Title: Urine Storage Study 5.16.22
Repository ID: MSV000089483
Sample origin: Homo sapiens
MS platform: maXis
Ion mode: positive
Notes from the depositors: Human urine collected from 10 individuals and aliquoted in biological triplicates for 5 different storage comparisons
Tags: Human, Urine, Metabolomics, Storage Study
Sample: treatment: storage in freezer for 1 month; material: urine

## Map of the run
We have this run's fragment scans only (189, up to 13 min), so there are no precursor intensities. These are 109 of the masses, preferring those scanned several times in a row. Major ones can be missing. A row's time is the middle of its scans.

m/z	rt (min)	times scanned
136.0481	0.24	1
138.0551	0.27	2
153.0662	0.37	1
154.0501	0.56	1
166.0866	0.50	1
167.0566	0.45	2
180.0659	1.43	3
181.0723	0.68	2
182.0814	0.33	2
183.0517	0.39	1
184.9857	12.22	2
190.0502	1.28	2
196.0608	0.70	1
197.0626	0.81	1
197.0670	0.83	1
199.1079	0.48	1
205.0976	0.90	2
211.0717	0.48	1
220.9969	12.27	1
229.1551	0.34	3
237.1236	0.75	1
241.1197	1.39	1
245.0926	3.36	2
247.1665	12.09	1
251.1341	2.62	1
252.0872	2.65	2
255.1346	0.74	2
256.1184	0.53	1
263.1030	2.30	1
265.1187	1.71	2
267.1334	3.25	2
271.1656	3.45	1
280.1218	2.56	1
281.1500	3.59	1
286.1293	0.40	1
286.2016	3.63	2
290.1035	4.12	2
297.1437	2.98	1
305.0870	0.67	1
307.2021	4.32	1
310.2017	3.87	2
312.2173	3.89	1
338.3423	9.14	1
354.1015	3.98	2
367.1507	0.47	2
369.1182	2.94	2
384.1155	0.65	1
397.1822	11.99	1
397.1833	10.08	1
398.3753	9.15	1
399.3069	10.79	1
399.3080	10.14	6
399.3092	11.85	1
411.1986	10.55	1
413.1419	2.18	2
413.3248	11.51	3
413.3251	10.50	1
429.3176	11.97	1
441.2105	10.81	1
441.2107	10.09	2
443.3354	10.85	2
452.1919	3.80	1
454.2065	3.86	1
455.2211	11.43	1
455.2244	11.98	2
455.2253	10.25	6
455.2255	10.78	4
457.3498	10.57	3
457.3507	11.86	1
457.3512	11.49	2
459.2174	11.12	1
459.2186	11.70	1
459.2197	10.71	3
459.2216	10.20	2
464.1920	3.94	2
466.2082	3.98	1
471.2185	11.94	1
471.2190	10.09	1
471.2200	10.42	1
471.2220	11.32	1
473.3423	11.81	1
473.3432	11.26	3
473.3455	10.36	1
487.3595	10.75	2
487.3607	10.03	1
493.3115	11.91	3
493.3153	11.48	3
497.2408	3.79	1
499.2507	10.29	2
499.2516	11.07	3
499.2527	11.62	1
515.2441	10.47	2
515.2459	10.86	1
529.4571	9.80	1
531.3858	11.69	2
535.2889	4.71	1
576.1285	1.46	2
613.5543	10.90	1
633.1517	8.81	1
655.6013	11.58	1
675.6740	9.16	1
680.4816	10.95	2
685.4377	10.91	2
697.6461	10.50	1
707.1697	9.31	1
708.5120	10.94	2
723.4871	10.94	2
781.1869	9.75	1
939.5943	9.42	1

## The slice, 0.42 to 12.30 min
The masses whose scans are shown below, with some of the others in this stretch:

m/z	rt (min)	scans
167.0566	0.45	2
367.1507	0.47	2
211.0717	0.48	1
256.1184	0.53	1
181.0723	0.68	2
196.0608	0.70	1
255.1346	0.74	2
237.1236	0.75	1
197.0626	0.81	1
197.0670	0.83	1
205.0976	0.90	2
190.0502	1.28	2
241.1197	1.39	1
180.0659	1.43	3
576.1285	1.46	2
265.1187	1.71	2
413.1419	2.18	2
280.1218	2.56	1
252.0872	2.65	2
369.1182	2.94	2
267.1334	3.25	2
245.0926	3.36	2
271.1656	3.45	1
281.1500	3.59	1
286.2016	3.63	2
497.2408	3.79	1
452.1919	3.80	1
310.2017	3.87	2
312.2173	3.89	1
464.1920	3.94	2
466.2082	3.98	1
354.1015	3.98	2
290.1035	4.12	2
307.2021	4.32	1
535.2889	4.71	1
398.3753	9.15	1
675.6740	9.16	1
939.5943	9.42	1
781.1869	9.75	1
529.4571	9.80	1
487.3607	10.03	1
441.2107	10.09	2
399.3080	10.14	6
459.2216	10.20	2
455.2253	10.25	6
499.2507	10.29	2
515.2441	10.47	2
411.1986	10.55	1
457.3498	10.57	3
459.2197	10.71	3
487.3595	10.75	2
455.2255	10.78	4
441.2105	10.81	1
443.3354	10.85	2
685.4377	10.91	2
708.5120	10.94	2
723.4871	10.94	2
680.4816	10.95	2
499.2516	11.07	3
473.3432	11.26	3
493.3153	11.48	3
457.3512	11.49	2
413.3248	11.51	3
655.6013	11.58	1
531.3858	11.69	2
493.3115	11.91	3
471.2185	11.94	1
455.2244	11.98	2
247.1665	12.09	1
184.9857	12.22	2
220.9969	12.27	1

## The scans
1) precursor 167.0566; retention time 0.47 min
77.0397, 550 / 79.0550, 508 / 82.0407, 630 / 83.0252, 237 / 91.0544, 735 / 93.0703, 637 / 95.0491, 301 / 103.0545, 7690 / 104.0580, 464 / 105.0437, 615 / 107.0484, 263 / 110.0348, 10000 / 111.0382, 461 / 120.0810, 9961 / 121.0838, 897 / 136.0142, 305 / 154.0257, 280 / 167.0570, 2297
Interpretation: Likely 1-Methylxanthine, Cn1c(=O)[nH]c2nc[nH]c2c1=O (C6H6N4O2, [M+H]+). Much of the strong signal is not assigned to this ion.

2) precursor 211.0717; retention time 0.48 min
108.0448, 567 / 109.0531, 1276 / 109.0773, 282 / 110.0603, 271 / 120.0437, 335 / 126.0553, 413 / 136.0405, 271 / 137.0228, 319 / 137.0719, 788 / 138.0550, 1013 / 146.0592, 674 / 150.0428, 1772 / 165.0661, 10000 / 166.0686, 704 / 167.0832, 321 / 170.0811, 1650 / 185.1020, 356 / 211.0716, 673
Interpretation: Likely formula C9H10N2O4 ([M+H]+, ion C9H11N2O4+). Confidence 0.81. Class: Carboxylic acids and derivatives.
Fragment ions: 108.0448 C6H6NO+; 109.0531 C6H7NO+•; 126.0553 C6H8NO2+; 137.0719 C7H9N2O+; 138.0550 C7H8NO2+; 150.0428 C7H6N2O2+•; 165.0661 C8H9N2O2+; 211.0716 C9H11N2O4+ (precursor)
Candidates for C9H10N2O4 [M+H]+, with the chance of each: 2-[(1-methyl-6-oxopyridine-3-carbonyl)amino]acetic acid, Cn1cc(C(=O)NCC(=O)O)ccc1=O 0.24; other 0.76

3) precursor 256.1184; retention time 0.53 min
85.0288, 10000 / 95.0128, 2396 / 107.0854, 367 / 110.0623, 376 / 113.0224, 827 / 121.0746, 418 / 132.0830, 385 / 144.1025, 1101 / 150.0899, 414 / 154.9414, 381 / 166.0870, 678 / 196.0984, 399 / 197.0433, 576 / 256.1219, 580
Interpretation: Tentatively 2-furoylcarnitine, C[N+](C)(C)CC(CC(=O)[O-])OC(=O)c1ccco1 (C12H17NO5, [M+H]+). Confidence 0.62.
Fragment ions: 85.0288 C4H5O2+; 95.0128 C5H3O2+; 144.1025 C7H14NO2+; 166.0870 C9H12NO2+
Candidates for C12H17NO5 [M+H]+, with the chance of each: 2-furoylcarnitine, C[N+](C)(C)CC(CC(=O)[O-])OC(=O)c1ccco1 0.62; other 0.38

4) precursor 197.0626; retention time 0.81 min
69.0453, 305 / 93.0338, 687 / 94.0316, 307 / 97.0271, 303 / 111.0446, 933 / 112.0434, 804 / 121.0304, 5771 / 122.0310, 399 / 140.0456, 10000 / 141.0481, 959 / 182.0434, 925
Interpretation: By mass alone: 111.0446 C6H7O2+, 93.0338 C6H5O+.

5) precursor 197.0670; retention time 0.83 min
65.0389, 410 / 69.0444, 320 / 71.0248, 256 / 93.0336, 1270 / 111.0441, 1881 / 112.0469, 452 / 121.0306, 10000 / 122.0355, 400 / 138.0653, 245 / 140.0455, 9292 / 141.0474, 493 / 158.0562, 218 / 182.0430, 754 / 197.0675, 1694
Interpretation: Tentatively 1,7-dimethyluric acid, Cn1c(=O)[nH]c2[nH]c(=O)n(C)c2c1=O (C7H8N4O3, [M+H]+). Confidence 0.63. Class: Imidazopyrimidines.
Fragment ions: 65.0389 C5H5+; 140.0455 C5H6N3O2+; 197.0675 C7H9N4O3+ (precursor)
Candidates for C7H8N4O3 [M+H]+, with the chance of each: 1,7-dimethyluric acid, Cn1c(=O)[nH]c2[nH]c(=O)n(C)c2c1=O 0.63; 1,3-dimethyluric acid, Cn1c(=O)c2[nH]c(=O)[nH]c2n(C)c1=O 0.04; other 0.33

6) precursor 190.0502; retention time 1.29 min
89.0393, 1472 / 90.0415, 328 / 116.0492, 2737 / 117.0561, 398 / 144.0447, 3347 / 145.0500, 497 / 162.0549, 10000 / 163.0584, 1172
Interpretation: Likely Kynurenic acid, O=C(O)c1cc(=O)c2ccccc2[nH]1 (C10H7NO3, [M+H]+). Confidence 0.79. Class: Quinolines and derivatives.
Fragment ions: 89.0393 C7H5+; 116.0492 C8H6N+; 144.0447 C9H6NO+; 162.0549 C9H8NO2+
Candidates for C10H7NO3 [M+H]+, with the chance of each: Kynurenic acid, O=C(O)c1cc(=O)c2ccccc2[nH]1 0.79; 8-hydroxy-2-quinolinecarboxylic acid, O=C(O)c1ccc2cccc(O)c2n1 0.05; other 0.16

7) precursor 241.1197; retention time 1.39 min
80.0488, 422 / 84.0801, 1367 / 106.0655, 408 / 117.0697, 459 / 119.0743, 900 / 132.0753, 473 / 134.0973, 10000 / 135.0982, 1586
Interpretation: Best ion formula, uncertain: C11H17N2O4+. A better scan would help confirm this. Confidence 0.71.
Fragment ions: 80.0488 C5H6N+; 84.0801 C5H10N+; 106.0655 C7H8N+; 117.0697 C9H9+; 134.0973 C9H12N+

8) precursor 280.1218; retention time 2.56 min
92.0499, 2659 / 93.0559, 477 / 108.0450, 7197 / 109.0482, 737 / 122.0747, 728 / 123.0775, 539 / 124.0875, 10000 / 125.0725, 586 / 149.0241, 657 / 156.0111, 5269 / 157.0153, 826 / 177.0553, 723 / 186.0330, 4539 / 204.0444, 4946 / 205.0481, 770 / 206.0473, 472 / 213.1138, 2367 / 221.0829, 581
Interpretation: Composition C11H22NO5S+; not identified further. A better scan would help confirm this.

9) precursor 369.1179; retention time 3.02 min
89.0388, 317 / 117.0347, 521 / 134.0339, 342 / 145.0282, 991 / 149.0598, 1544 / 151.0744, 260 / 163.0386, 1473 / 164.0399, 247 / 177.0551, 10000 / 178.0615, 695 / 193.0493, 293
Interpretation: Tentatively 3-O-Feruloylquinic acid, COc1cc(C=CC(=O)OC2CC(O)(C(=O)O)CC(O)C2O)ccc1O (C17H20O9, [M+H]+). Confidence 0.68. Class: Organooxygen compounds.
Fragment ions: 145.0282 C9H5O2+; 149.0598 C9H9O2+; 163.0386 C9H7O3+; 177.0551 C10H9O3+
Candidates for C17H20O9 [M+H]+, with the chance of each: 3-O-Feruloylquinic acid, COc1cc(C=CC(=O)OC2CC(O)(C(=O)O)CC(O)C2O)ccc1O 0.68; COc1ccc(C=CC(=O)OC2CC(O)(C(=O)O)CC(O)C2O)cc1O 0.08; 4-Feruloylquinic acid, COc1cc(C=CC(=O)OC2C(O)CC(O)(C(=O)O)CC2O)ccc1O 0.04; other 0.20

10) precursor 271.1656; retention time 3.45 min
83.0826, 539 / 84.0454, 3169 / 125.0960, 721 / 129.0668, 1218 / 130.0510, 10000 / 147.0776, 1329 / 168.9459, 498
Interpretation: Likely formula C13H22N2O4 ([M+H]+, ion C13H23N2O4+). Confidence 0.90. Class: Carboxylic acids and derivatives. This ion alone may not settle the call.
Fragment ions: 84.0454 C4H6NO+; 125.0960 C8H13O+; 129.0668 C5H9N2O2+; 130.0510 C5H8NO3+; 147.0776 C5H11N2O3+

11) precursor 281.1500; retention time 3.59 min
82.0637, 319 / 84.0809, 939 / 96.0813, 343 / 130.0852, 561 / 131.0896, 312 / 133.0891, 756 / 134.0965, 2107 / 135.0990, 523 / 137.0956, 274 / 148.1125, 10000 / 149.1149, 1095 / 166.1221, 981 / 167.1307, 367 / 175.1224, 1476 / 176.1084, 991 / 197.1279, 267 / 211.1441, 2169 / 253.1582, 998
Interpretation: Likely formula C14H20N2O4 ([M+H]+, ion C14H21N2O4+). Confidence 0.81.
Fragment ions: 84.0809 C5H10N+; 134.0965 C9H12N+; 148.1125 C10H14N+; 166.1221 C10H16NO+; 175.1224 C11H15N2+; 211.1441 C11H19N2O2+
Candidates for C14H20N2O4 [M+H]+, with the chance of each: CC(=O)NC(CCCCn1c(C)ccc1C=O)C(=O)O (in silico) 0.17; other 0.83

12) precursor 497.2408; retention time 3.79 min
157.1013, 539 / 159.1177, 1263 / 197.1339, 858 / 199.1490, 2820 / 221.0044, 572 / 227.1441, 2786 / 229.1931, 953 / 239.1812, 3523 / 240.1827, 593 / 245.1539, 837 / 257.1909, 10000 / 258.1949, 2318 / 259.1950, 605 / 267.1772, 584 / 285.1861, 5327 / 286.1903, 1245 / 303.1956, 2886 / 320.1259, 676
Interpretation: Likely formula C25H36O10 ([M+H]+, ion C25H37O10+). Confidence 0.87.
Fragment ions: 157.1013 C12H13+; 159.1177 C12H15+; 199.1490 C15H19+; 227.1441 C16H19O+; 245.1539 C16H21O2+; 257.1909 C18H25O+; 285.1861 C19H25O2+; 303.1956 C19H27O3+

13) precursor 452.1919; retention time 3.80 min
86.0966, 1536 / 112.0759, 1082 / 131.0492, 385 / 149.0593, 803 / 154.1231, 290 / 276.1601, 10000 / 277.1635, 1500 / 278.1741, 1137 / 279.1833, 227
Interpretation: Likely formula C22H29NO9 ([M+H]+, ion C22H30NO9+). Confidence 0.73. Class: Organooxygen compounds.
Fragment ions: 86.0966 C5H12N+; 112.0759 C6H10NO+; 149.0593 C9H9O2+; 276.1601 C16H22NO3+

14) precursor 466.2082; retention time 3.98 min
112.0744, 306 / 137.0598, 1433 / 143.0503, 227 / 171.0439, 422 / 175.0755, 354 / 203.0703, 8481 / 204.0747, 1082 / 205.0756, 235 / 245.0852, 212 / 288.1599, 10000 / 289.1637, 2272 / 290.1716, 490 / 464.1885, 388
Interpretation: Likely formula C23H31NO9 ([M+H]+, ion C23H32NO9+). A better scan would help confirm this. Confidence 0.84.
Fragment ions: 137.0598 C8H9O2+; 171.0439 C11H7O2+; 203.0703 C12H11O3+; 288.1599 C17H22NO3+
Candidates for C23H31NO9 [M+H]+, with the chance of each: COc1cc(CCC=CC(=O)N2CCCCC2)ccc1OC1OC(C(=O)O)C(O)C(O)C1O (in silico) 0.15; other 0.85

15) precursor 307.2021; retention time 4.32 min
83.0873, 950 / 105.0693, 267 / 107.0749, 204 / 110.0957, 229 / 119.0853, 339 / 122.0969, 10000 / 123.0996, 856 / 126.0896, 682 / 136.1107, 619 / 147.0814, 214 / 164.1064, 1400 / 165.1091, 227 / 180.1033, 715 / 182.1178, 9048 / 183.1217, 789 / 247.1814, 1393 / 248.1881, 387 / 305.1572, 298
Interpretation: Best ion formula, uncertain: C17H27N2O3+. Confidence 0.51.
Fragment ions: 122.0969 C8H12N+; 164.1064 C10H14NO+; 182.1178 C10H16NO2+; 247.1814 C15H23N2O+

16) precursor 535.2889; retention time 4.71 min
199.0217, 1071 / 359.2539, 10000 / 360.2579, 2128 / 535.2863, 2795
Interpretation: Composition C27H44NaO9+; not identified further. This ion alone may not settle the call.

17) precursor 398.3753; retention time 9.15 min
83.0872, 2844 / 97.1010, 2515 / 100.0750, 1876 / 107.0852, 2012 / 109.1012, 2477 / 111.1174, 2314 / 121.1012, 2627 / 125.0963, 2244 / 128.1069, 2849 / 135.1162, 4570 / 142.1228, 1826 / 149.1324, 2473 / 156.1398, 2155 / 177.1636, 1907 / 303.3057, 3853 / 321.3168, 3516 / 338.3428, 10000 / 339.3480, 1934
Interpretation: By mass alone: 149.1324 C11H17+, 142.1228 C8H16NO+, 128.1069 C7H14NO+, 125.0963 C8H13O+, 121.1012 C9H13+, 111.1174 C8H15+, 109.1012 C8H13+, 107.0852 C8H11+, 97.1010 C7H13+.

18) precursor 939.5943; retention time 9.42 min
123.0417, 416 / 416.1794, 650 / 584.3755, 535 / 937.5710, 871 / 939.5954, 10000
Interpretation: Best ion formula, uncertain: C56H84NaO10+. This ion alone may not settle the call.

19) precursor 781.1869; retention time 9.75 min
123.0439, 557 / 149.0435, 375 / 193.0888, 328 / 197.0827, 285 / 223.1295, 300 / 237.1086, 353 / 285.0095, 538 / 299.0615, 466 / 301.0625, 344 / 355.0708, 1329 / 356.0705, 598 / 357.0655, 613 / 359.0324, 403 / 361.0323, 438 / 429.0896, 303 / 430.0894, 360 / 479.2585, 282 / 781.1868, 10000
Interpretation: Likely siloxane background ion. A better scan would help confirm this. Confidence 0.93.

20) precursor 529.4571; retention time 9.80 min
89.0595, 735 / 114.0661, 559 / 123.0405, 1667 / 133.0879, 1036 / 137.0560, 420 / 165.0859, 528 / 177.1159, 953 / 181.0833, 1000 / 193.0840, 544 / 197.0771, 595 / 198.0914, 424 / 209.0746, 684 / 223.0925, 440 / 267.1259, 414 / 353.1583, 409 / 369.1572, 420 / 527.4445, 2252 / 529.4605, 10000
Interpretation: By mass alone: 114.0661 C4H8N3O+, 89.0595 C4H9O2+. Commonly read as 89.0595 (polyethylene glycol unit), though other structures fit.

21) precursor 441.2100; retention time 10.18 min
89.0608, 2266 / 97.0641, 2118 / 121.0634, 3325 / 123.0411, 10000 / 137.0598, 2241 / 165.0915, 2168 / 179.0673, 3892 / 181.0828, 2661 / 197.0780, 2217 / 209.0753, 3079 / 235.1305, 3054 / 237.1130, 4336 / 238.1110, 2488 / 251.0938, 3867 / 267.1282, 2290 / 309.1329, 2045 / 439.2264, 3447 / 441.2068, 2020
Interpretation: By mass alone: 165.0915 C10H13O2+.

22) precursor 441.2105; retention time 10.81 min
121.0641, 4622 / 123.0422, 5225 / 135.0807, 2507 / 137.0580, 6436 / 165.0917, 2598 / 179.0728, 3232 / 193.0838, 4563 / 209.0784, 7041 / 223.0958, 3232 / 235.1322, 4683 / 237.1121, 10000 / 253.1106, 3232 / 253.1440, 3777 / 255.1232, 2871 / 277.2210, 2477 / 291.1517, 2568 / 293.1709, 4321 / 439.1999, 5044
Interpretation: By mass alone: 165.0917 C10H13O2+, 135.0807 C9H11O+.

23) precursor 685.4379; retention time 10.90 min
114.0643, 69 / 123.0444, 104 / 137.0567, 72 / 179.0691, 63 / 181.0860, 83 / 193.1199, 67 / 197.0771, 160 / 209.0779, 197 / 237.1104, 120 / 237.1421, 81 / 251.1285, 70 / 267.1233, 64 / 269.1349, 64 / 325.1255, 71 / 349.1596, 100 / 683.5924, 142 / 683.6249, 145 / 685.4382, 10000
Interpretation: Best ion formula, uncertain: C42H63NaO4P+. This ion alone may not settle the call.

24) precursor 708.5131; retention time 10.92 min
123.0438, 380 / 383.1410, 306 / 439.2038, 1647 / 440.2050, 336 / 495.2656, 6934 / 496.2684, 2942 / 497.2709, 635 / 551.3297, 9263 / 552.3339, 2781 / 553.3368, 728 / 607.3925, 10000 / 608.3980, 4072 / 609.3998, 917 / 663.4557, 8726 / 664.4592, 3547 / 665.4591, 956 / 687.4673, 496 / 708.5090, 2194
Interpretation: Precursor loses C2H7N to 663.4557. Formula candidates: C44H71NO4P+, score 0.16.

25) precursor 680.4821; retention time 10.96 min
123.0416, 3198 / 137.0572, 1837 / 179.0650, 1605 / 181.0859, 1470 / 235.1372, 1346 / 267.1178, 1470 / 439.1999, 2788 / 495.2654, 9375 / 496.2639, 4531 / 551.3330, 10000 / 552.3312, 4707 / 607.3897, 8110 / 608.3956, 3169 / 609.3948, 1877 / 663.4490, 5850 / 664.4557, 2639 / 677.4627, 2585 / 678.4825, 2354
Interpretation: Best ion formula, uncertain: C42H67NO4P+. A better scan would help confirm this.

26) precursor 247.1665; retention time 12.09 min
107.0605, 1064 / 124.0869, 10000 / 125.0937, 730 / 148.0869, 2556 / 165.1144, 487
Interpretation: Best ion formula, uncertain: C12H19N6+. Confidence 0.74.
Fragment ions: 107.0605 C6H7N2+; 124.0869 C6H10N3+; 148.0869 C8H10N3+; 165.1144 C8H13N4+

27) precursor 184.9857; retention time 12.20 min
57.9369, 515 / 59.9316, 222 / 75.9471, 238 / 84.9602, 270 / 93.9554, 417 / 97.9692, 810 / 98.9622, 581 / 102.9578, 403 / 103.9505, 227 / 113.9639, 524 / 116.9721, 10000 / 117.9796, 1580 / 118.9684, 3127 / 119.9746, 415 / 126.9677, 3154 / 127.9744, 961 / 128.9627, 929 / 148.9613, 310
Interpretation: Likely inorganic or metal-containing ion. Confidence 0.80.

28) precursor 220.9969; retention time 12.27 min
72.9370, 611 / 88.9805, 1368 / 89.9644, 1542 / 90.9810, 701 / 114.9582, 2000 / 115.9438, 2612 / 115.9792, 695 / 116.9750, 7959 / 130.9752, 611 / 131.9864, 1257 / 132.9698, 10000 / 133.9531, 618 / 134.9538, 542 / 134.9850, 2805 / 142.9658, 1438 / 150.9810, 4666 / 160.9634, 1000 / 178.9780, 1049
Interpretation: Likely inorganic or metal-containing ion. Confidence 0.80.

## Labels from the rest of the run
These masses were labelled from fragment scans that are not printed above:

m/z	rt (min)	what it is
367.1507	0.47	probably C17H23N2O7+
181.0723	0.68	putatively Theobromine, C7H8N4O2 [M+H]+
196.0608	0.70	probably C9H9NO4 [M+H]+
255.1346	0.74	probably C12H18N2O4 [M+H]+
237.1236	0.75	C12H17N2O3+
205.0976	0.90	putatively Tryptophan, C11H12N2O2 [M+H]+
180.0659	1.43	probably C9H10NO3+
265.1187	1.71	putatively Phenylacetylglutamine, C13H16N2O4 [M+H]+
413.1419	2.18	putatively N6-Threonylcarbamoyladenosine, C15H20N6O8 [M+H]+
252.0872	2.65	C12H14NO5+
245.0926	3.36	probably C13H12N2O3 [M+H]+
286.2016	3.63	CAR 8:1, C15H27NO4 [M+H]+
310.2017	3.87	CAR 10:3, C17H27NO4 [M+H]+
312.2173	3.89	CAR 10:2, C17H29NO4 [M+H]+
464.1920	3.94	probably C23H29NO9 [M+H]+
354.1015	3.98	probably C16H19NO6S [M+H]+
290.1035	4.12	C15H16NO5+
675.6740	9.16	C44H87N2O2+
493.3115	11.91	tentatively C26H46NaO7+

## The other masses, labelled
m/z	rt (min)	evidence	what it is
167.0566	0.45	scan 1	likely 1-Methylxanthine, C6H6N4O2 [M+H]+ (the spectrum may be mixed)
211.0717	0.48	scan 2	probably C9H10N2O4 [M+H]+
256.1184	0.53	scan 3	tentatively 2-furoylcarnitine, C12H17NO5 [M+H]+
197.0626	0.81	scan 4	unknown
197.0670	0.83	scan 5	tentatively 1,7-dimethyluric acid, C7H8N4O3 [M+H]+
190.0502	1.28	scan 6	likely Kynurenic acid, C10H7NO3 [M+H]+
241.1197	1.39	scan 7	tentatively C11H17N2O4+
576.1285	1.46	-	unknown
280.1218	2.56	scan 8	probably C11H22NO5S+
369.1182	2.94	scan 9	tentatively 3-O-Feruloylquinic acid, C17H20O9 [M+H]+
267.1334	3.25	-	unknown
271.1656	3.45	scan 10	probably C13H22N2O4 [M+H]+
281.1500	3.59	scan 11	probably C14H20N2O4 [M+H]+
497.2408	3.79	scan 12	probably C25H36O10 [M+H]+
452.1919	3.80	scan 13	probably C22H29NO9 [M+H]+
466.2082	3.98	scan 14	probably C23H31NO9 [M+H]+
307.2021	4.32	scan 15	tentatively C17H27N2O3+
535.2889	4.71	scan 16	probably C27H44NaO9+
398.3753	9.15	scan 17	unknown
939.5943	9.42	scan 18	tentatively C56H84NaO10+
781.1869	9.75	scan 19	probably a siloxane background ion
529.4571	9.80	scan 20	unknown
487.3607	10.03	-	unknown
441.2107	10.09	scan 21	unknown
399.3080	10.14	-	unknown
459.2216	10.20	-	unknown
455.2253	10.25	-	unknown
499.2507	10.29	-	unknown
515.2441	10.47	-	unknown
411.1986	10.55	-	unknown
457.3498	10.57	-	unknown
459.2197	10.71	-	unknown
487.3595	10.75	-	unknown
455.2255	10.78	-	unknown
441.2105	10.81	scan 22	unknown
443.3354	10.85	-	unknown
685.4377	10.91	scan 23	tentatively C42H63NaO4P+
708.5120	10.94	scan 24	unknown
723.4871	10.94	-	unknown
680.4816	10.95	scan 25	tentatively C42H67NO4P+
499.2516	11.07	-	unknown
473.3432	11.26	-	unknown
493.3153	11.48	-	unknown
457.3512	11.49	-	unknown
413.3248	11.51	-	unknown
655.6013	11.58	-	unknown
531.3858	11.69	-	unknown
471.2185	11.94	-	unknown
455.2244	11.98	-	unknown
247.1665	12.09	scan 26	tentatively C12H19N6+
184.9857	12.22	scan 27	probably an inorganic or metal-containing ion
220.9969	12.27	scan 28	probably an inorganic or metal-containing ion